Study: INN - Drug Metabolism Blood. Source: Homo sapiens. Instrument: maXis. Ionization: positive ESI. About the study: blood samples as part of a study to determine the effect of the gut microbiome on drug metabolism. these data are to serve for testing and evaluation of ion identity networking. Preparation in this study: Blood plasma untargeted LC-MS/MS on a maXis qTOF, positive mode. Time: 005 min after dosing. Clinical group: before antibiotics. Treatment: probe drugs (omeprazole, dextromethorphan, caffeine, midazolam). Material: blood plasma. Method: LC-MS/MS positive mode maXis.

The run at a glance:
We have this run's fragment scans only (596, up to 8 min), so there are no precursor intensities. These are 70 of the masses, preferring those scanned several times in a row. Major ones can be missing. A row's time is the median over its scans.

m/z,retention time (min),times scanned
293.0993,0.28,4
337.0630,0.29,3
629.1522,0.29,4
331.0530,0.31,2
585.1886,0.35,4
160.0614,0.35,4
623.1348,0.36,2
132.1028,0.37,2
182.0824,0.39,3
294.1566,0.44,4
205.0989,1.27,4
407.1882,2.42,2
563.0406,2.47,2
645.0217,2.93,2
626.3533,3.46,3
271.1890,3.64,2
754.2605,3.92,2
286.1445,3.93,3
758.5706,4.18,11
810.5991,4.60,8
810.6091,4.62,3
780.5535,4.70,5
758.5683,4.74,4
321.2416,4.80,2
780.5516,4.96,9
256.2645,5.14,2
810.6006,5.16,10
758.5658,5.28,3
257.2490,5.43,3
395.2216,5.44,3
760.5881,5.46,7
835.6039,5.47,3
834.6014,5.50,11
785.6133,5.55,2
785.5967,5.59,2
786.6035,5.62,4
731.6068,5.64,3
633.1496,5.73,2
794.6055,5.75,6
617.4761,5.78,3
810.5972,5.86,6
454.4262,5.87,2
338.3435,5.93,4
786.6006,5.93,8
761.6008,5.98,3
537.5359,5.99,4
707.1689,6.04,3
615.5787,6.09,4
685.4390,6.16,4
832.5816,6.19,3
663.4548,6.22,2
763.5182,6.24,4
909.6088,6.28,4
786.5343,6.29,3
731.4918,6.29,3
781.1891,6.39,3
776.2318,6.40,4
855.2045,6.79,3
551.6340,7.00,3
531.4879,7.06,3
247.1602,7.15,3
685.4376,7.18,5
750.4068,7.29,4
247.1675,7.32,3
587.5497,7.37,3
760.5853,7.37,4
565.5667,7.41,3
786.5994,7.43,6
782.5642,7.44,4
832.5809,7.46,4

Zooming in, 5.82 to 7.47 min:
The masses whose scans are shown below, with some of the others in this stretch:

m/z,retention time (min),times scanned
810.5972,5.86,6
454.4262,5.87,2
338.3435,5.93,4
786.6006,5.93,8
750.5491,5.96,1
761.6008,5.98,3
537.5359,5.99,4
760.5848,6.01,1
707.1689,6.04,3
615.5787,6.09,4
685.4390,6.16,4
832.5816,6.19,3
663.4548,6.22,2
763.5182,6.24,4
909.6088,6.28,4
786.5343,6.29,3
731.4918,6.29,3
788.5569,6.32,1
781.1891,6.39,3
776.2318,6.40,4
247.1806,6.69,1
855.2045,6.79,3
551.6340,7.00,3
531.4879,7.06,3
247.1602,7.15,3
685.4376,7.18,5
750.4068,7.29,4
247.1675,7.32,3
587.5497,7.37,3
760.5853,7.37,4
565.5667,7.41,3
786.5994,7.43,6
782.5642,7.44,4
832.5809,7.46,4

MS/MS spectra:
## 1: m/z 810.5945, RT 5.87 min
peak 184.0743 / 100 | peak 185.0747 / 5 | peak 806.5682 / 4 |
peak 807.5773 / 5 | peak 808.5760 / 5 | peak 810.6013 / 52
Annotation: Likely formula C46H84NO8P ([M+H]+, ion C46H85NO8P+). Estimated probability 0.98.

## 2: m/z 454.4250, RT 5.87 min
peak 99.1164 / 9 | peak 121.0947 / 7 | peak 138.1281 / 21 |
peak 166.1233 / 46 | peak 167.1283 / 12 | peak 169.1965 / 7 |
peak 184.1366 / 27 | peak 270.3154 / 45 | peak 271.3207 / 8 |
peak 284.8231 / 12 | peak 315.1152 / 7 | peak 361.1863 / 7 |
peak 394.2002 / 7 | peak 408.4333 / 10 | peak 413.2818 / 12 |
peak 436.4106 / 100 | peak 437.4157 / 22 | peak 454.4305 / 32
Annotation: Tentative composition C28H56NO3+. Estimated probability 0.83.
Peaks:
99.1164 C7H15+
138.1281 C9H16N+
166.1233 C10H16NO+
169.1965 C12H25+
270.3154 C18H40N+
436.4106 C28H54NO2+
454.4305 C28H56NO3+ (precursor)

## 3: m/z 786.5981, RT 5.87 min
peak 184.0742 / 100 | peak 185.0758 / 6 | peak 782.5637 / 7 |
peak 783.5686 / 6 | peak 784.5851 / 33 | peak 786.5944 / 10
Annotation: PC 36:2, C44H84NO8P, [M+H]+; phosphatidylcholine by its class-specific fragments.

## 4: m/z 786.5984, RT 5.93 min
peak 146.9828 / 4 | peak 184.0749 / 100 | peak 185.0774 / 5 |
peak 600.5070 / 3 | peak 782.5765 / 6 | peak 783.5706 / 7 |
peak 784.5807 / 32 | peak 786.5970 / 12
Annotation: The ion is C44H85NO8P+. A better scan would help confirm this. Estimated probability 0.97.
Peaks:
146.9828 C4H4O4P+
786.5970 C44H85NO8P+ (precursor)

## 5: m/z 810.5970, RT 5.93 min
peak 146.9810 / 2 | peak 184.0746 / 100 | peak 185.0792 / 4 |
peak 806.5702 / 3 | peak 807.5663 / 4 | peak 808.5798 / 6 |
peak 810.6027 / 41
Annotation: Likely formula C46H84NO8P ([M+H]+, ion C46H85NO8P+). A better scan would help confirm this. Estimated probability 0.85.

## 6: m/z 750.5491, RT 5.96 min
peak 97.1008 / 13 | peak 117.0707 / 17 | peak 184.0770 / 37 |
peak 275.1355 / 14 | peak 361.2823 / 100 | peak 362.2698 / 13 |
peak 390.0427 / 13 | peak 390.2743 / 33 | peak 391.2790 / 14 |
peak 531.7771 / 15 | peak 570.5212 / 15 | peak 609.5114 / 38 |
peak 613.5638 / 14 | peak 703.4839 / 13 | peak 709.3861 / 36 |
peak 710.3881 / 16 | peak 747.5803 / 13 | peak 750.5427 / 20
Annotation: Tentative composition C43H77NO7P+. A better scan would help confirm this.

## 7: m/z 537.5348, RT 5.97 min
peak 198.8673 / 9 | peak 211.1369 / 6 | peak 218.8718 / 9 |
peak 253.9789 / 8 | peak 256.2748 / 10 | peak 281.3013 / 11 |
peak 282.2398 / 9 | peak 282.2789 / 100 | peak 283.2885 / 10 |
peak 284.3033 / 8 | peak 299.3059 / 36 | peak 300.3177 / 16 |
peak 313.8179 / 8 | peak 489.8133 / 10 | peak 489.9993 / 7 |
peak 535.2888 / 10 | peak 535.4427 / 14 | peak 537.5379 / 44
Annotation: Tentative composition C34H69N2O2+. Estimated probability 0.59.
Peaks:
282.2398 C17H32NO2+
282.2789 C18H36NO+
299.3059 C18H39N2O+
537.5379 C34H69N2O2+ (precursor)
Structure candidates for C34H68N2O2 [M+H]+, most likely first:
N-[2-(hexadecanoylamino)ethyl]hexadecanamide, CCCCCCCCCCCCCCCC(=O)NCCNC(=O)CCCCCCCCCCCCCCC: 0.31
2-hexyl-N-[2-(2-hexyldecanoylamino)ethyl]decanamide, CCCCCCCCC(CCCCCC)C(=O)NCCNC(=O)C(CCCCCC)CCCCCCCC: 0.06
none of these: 0.63

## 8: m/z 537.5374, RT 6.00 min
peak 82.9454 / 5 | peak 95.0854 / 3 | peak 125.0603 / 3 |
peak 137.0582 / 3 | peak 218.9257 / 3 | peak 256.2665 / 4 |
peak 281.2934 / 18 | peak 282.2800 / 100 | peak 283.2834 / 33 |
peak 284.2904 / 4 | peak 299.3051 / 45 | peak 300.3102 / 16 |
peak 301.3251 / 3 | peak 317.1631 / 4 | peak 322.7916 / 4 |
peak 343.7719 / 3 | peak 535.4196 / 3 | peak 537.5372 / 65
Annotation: Tentatively N-[2-(hexadecanoylamino)ethyl]hexadecanamide, CCCCCCCCCCCCCCCC(=O)NCCNC(=O)CCCCCCCCCCCCCCC or a related isomer (C34H68N2O2, [M+H]+). Estimated probability 0.64. Likely class: Fatty Acyls.
Peaks:
256.2665 C16H34NO+
281.2934 C18H37N2+
282.2800 C18H36NO+
299.3051 C18H39N2O+
537.5372 C34H69N2O2+ (precursor)

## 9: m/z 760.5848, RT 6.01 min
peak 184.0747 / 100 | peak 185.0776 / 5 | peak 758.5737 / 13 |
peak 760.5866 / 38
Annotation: Lipid: PC 34:1 (C42H82NO8P, [M+H]+).

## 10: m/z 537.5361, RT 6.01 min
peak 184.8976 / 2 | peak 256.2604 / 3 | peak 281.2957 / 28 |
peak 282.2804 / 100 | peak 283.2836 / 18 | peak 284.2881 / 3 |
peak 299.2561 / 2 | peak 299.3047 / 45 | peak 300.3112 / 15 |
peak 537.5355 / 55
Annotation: Tentatively N-[2-(hexadecanoylamino)ethyl]hexadecanamide, CCCCCCCCCCCCCCCC(=O)NCCNC(=O)CCCCCCCCCCCCCCC or a related isomer (C34H68N2O2, [M+H]+). Estimated probability 0.67. Likely class: Fatty Acyls.
Peaks:
281.2957 C18H37N2+
282.2804 C18H36NO+
299.3047 C18H39N2O+
537.5355 C34H69N2O2+ (precursor)

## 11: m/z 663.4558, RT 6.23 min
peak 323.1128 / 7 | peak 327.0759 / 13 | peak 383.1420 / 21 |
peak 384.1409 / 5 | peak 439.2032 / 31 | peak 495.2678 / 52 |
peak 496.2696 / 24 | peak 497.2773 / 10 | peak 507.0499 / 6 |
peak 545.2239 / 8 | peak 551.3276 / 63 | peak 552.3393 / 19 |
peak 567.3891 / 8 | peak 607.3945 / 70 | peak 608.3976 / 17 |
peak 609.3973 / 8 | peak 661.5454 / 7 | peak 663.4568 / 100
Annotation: [M+H]+ of C42H63O4P. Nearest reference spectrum Tris(2,4-di-tert-butylphenyl)phosphate, C(C)(C)(C)c1cc(C(C)(C)C)ccc1OP(=O)(Oc1ccc(C(C)(C)C)cc1C(C)(C)C)Oc1ccc(C(C)(C)C)cc1C(C)(C)C; the fit is partial, so an isomer is as likely.
Peaks:
327.0759 C18H16O4P+
383.1420 C22H24O4P+
439.2032 C26H32O4P+
495.2678 C30H40O4P+
497.2773 C30H42O4P+
551.3276 C34H48O4P+
607.3945 C38H56O4P+
663.4568 C42H64O4P+ (precursor)

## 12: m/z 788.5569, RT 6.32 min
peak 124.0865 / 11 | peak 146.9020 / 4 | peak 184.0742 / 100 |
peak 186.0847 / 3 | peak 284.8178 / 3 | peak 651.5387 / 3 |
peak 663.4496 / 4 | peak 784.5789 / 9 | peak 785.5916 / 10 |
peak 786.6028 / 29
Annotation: Level 3: PC O-38:8 | C46H78NO7P | [M+H]+.

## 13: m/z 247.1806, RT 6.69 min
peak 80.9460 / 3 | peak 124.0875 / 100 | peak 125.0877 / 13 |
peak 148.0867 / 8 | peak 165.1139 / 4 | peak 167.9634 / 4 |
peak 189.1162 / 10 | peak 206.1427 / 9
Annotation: C15H22N2O, [M+H]+, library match (level 2). SMILES CC(=O)NCCCCNCC=Cc1ccccc1 A positional isomer or stereoisomer could give the same spectrum.

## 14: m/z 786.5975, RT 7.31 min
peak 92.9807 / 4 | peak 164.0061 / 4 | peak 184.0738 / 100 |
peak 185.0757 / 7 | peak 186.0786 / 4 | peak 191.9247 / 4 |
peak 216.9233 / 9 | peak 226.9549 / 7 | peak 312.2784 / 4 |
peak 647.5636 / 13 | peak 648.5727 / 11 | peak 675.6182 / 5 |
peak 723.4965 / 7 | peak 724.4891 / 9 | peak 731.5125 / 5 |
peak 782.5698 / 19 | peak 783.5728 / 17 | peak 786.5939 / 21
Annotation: Level 3: PC 36:2 | C44H84NO8P | [M+H]+.
Peaks:
647.5636 C41H75O5+
786.5939 C44H85NO8P+ (precursor)

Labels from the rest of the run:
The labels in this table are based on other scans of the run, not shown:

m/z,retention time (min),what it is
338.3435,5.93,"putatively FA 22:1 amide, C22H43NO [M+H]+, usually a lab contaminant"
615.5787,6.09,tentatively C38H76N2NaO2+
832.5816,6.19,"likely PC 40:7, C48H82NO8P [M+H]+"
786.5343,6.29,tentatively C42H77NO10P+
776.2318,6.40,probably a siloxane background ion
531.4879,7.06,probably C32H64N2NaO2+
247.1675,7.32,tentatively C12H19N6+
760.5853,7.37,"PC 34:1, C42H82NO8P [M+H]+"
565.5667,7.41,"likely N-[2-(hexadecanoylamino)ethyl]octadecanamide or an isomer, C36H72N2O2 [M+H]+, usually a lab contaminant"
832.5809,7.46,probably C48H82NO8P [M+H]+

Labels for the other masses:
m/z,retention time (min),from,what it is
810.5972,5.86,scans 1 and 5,probably C46H84NO8P [M+H]+
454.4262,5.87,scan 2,tentatively C28H56NO3+
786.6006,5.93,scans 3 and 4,"PC 36:2, C44H84NO8P [M+H]+"
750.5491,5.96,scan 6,tentatively C43H77NO7P+
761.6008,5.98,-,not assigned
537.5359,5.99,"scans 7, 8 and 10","tentatively N-[2-(hexadecanoylamino)ethyl]hexadecanamide or an isomer, C34H68N2O2 [M+H]+, usually a lab contaminant"
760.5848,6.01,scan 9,"PC 34:1, C42H82NO8P [M+H]+"
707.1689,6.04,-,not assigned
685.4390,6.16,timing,"probably [M+Na]+ of the molecule that gives 663.4548 (tentatively Tris(2,4-di-tert-butylphenyl)phosphate or an isomer), usually a lab contaminant"
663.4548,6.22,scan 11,"tentatively Tris(2,4-di-tert-butylphenyl)phosphate or an isomer, C42H63O4P [M+H]+, usually a lab contaminant"
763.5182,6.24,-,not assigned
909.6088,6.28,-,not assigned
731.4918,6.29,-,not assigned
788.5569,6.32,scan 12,"PC O-38:8, C46H78NO7P [M+H]+"
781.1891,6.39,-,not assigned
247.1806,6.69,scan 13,"putatively CC(=O)NCCCCNCC=Cc1ccccc1, C15H22N2O [M+H]+"
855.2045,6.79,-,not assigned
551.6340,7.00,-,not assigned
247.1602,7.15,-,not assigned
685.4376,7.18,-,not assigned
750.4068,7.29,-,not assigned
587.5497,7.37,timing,"probably [M+Na]+ of the molecule that gives 565.5667 (likely N-[2-(hexadecanoylamino)ethyl]octadecanamide or an isomer), usually a lab contaminant"
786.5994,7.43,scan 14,"PC 36:2, C44H84NO8P [M+H]+"
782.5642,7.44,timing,probably [M+Na]+ of the molecule that gives 760.5853 (PC 34:1)

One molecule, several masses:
- At 6.22 min, 2 masses probably come from one molecule, tentatively Tris(2,4-di-tert-butylphenyl)phosphate or an isomer (C42H63O4P), usually a lab contaminant: 663.4548 [M+H]+ and 685.4390 [M+Na]+.
- At 7.37 min, 2 masses probably come from one molecule, PC 34:1 (C42H82NO8P): 760.5853 [M+H]+ and 782.5642 [M+Na]+.
- At 7.41 min, 2 masses probably come from one molecule, likely N-[2-(hexadecanoylamino)ethyl]octadecanamide or an isomer (C36H72N2O2), usually a lab contaminant: 565.5667 [M+H]+ and 587.5497 [M+Na]+.